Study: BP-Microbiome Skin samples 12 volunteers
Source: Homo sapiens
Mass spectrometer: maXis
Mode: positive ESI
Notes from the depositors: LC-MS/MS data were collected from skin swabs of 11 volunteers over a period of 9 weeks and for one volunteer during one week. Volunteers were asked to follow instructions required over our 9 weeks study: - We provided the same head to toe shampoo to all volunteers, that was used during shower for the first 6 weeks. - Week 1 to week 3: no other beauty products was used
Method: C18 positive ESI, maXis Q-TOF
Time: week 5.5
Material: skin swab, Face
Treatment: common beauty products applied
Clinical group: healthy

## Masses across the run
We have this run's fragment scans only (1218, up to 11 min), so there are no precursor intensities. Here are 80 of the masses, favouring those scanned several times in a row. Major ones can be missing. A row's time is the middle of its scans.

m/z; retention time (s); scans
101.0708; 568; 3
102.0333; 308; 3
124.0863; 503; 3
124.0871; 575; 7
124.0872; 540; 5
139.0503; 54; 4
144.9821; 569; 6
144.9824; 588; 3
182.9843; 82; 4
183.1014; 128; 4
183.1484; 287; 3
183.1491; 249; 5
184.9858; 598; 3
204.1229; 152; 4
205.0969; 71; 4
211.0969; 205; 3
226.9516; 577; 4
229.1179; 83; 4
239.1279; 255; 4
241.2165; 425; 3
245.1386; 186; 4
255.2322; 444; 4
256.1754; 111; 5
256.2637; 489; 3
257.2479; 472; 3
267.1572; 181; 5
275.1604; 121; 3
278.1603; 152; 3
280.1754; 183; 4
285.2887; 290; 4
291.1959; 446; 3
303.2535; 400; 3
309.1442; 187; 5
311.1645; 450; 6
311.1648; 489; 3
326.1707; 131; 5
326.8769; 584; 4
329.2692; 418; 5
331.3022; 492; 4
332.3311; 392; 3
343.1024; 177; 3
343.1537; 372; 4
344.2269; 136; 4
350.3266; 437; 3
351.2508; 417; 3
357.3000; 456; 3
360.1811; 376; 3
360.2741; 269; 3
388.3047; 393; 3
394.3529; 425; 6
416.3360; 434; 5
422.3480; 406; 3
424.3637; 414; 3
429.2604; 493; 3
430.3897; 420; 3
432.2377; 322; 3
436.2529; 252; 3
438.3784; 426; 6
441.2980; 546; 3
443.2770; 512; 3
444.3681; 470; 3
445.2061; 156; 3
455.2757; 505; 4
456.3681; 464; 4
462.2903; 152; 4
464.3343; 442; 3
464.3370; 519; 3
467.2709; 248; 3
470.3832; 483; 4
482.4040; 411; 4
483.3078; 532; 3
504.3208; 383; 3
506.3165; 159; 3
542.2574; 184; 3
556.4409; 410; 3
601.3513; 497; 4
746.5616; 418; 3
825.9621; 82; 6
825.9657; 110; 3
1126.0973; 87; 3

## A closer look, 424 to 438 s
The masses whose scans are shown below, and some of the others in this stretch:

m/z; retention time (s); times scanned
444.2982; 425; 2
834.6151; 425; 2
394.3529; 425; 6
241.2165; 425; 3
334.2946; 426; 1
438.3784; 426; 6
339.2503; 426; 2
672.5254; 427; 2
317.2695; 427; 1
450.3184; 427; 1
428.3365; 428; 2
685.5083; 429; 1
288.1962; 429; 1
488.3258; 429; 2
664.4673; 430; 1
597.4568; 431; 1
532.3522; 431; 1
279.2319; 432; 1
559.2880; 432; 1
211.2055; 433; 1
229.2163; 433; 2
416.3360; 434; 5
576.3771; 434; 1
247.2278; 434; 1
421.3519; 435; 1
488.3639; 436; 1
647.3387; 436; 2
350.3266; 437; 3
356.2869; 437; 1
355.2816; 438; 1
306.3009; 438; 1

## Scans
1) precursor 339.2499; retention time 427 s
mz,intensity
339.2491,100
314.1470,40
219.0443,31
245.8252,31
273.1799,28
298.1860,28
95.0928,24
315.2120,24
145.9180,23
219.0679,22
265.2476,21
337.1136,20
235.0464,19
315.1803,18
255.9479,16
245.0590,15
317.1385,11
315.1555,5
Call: Ion formula C18H36NaO4+; adduct and structure open. Another ion of the same compound would help confirm this. Some main peaks are unassigned, so the spectrum may be mixed.

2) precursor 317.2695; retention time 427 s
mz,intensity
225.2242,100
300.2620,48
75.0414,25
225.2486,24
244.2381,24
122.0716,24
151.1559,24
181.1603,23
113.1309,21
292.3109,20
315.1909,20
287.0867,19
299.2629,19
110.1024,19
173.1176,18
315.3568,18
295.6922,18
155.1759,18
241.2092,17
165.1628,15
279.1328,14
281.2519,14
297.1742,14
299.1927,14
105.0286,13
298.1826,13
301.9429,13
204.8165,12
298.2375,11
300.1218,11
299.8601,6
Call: Ion formula C18H37O4+; adduct and structure open. This scan alone may not settle the call. Some main peaks are unassigned, so the spectrum may be mixed.

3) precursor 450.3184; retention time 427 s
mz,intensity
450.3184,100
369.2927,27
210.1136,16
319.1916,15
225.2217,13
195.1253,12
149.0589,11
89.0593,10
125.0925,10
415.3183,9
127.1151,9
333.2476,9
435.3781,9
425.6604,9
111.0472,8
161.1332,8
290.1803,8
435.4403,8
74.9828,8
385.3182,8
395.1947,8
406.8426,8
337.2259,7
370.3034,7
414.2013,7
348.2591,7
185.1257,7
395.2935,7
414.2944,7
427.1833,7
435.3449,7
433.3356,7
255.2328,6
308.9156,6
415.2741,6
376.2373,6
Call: Best ion formula, uncertain: C24H45NNaO5+. Another ion of the same compound would help confirm this.

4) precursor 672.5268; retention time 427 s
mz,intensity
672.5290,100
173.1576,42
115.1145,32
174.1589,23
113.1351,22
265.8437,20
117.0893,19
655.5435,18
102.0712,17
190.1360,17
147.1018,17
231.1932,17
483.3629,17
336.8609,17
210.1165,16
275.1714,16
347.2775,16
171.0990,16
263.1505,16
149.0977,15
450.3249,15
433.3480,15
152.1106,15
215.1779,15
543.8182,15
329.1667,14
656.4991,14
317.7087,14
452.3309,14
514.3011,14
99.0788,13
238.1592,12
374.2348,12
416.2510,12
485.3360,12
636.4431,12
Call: Best ion formula, uncertain: C34H74NO11+. Another ion of the same compound would help confirm this. Some main peaks are unassigned, so the spectrum may be mixed.

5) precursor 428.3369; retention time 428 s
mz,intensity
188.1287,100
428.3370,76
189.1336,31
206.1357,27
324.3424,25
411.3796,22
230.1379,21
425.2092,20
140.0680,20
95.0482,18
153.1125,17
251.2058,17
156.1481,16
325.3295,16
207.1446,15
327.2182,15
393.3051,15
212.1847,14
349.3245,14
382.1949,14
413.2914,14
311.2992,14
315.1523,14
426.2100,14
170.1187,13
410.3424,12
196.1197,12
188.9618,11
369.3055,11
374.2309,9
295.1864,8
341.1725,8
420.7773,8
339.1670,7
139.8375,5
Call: Best ion formula, uncertain: C24H46NO5+. This scan alone may not settle the call.

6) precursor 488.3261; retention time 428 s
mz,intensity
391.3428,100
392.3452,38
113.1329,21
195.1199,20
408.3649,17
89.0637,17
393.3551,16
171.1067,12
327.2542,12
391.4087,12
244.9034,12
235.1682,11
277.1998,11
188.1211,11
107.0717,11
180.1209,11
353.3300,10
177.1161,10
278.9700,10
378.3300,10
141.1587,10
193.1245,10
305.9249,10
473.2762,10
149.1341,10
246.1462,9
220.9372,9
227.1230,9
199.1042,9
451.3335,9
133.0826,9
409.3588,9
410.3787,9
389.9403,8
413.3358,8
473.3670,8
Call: [M+NH4]+ of C22H46O8S; a weak lead is CCCCCCCCCCCCCCOCCOCCOCCOCCOS(=O)(=O)O or something close to it. (p = 0.58). Likely class: Organic sulfuric acids and derivatives. This scan alone may not settle the call.
Annotated peaks:
113.1329 = C8H17+
193.1245 = C9H21O2S+
195.1199 = C12H19S+
235.1682 = C15H23O2+
277.1998 = C14H29O5+
327.2542 = C19H35O4+
391.3428 = C22H47O5+ (loss of H3NO3S)

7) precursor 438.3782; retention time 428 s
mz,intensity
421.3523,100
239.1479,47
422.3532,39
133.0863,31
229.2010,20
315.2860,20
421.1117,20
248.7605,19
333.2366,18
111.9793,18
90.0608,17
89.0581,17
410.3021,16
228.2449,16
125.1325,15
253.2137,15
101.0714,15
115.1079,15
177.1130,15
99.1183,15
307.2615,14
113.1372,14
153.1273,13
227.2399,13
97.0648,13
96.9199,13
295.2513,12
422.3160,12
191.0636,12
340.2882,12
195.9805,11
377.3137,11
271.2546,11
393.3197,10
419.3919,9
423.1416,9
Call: Ion formula C23H52NO6+; adduct and structure open. This scan alone may not settle the call.

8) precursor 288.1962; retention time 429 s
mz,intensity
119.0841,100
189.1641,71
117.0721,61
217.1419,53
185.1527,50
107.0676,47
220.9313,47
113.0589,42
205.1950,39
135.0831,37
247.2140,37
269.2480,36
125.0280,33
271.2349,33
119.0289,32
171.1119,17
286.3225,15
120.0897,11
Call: Best ion formula, uncertain: C18H26NO2+. Some main peaks are unassigned, so the spectrum may be mixed.

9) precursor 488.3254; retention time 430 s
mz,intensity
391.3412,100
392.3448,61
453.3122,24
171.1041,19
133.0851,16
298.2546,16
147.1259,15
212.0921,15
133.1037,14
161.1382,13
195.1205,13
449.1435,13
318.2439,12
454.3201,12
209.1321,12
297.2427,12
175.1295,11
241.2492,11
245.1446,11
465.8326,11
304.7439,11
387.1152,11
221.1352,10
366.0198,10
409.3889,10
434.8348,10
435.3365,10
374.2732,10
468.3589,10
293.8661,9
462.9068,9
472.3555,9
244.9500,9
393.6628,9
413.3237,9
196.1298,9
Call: Ion formula C22H50NO8S+; adduct and structure open. (p = 0.90). Likely class: Organic sulfuric acids and derivatives. This scan alone may not settle the call.
Annotated peaks:
133.0851 = C6H13O3+
133.1037 = C7H17S+
195.1205 = C12H19S+
209.1321 = C16H17+
212.0921 = C10H14NO4+
221.1352 = C14H21S+
374.2732 = C20H40NO3S+
391.3412 = C22H47O5+ (loss of H3NO3S)

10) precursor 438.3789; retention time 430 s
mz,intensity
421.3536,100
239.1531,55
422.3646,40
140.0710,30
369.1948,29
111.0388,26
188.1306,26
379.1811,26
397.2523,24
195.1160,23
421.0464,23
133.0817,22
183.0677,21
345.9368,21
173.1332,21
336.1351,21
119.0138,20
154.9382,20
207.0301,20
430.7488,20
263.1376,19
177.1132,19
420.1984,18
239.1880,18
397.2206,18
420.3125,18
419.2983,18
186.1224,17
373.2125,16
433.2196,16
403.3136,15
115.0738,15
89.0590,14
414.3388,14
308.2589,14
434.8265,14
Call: Ion formula C23H52NO6+; adduct and structure open. This scan alone may not settle the call.

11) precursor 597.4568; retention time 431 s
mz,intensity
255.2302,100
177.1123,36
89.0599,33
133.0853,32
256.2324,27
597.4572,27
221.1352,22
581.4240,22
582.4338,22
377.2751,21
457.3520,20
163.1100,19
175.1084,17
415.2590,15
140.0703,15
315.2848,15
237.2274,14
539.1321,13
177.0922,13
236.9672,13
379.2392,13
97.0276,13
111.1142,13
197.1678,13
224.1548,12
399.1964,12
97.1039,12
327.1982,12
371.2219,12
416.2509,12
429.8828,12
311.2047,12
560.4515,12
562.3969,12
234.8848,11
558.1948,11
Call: Best ion formula, uncertain: C31H65O10+. This scan alone may not settle the call.

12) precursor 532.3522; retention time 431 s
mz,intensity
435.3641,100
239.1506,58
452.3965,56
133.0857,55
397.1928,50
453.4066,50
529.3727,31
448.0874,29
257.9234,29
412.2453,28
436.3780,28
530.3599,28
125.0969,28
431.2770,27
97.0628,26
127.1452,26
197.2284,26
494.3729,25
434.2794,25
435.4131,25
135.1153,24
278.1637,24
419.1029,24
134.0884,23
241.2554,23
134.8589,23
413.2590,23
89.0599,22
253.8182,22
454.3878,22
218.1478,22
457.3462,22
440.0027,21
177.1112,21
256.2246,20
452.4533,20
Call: Best ion formula, uncertain: C24H54NO9S+. This scan alone may not settle the call.

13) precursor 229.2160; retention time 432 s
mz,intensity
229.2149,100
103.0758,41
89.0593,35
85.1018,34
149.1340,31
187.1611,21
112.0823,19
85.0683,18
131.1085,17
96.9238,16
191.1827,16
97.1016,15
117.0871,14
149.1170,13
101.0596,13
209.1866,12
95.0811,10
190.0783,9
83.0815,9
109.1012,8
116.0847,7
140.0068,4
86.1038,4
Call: Ion formula C14H29O2+; adduct and structure open.

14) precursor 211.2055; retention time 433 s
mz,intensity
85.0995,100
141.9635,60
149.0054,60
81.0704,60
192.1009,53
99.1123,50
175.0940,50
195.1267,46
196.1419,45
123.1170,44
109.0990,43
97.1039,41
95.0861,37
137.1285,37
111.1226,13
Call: Best ion formula, uncertain: C14H27O+. Some main peaks are unassigned, so the spectrum may be mixed.

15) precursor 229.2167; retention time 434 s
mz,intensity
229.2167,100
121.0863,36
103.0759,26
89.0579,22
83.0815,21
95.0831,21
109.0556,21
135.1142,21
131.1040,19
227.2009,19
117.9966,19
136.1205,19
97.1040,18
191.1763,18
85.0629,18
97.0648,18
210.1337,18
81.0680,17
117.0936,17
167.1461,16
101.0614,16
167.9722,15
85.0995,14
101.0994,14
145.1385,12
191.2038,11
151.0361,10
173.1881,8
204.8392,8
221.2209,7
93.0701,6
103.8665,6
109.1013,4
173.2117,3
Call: Ion formula C14H29O2+; adduct and structure open. Some main peaks are unassigned, so the spectrum may be mixed.

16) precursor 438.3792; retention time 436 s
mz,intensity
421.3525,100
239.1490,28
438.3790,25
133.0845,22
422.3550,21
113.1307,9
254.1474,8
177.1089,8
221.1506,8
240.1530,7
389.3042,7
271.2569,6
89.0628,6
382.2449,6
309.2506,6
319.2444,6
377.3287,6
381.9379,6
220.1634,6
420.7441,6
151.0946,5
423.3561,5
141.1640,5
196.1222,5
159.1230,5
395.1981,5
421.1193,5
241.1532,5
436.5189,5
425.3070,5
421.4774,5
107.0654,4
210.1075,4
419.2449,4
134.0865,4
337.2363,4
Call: Best ion formula, uncertain: C23H52NO6+. Another ion of the same compound would help confirm this. (p = 0.84).
Annotated peaks:
141.1640 = C10H21+
239.1490 = C10H23O6+
377.3287 = C21H45O5+ (loss of C2H7NO)
421.3525 = C23H49O6+ (loss of NH3)
438.3790 = precursor

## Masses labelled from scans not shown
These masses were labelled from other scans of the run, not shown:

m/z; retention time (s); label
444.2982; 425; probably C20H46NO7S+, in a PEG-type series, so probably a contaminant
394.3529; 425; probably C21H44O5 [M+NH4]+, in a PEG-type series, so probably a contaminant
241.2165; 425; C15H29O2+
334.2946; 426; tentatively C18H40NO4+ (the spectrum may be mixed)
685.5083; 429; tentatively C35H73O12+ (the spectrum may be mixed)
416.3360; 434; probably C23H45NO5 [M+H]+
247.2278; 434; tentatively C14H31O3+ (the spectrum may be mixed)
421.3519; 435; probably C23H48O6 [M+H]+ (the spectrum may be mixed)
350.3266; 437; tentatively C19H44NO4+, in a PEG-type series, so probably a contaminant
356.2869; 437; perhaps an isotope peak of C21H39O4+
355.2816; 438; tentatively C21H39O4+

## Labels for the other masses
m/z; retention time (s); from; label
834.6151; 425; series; probably a PEG-type polymer or detergent, one of a series 44.026 Da apart in neutral mass
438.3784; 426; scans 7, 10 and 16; probably C23H52NO6+, in a PEG-type series, so probably a contaminant
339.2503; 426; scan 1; probably C18H36NaO4+ (the spectrum may be mixed)
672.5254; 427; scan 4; tentatively C34H74NO11+ (the spectrum may be mixed)
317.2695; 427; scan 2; probably C18H37O4+ (the spectrum may be mixed)
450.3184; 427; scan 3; tentatively C24H45NNaO5+
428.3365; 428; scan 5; tentatively C24H46NO5+
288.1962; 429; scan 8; tentatively C18H26NO2+ (the spectrum may be mixed)
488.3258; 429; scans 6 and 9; tentatively CCCCCCCCCCCCCCOCCOCCOCCOCCOS(=O)(=O)O or an isomer, C22H46O8S [M+NH4]+, usually a lab contaminant
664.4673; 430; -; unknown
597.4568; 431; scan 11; tentatively C31H65O10+
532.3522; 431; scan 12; tentatively C24H54NO9S+, in a PEG-type series, so probably a contaminant
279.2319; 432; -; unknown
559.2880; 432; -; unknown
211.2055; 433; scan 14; tentatively C14H27O+ (the spectrum may be mixed)
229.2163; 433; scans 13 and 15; probably C14H29O2+
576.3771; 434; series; probably a PEG-type polymer or detergent, one of a series 44.026 Da apart in neutral mass
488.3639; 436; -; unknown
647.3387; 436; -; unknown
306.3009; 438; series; probably a PEG-type polymer or detergent, one of a series 44.026 Da apart in neutral mass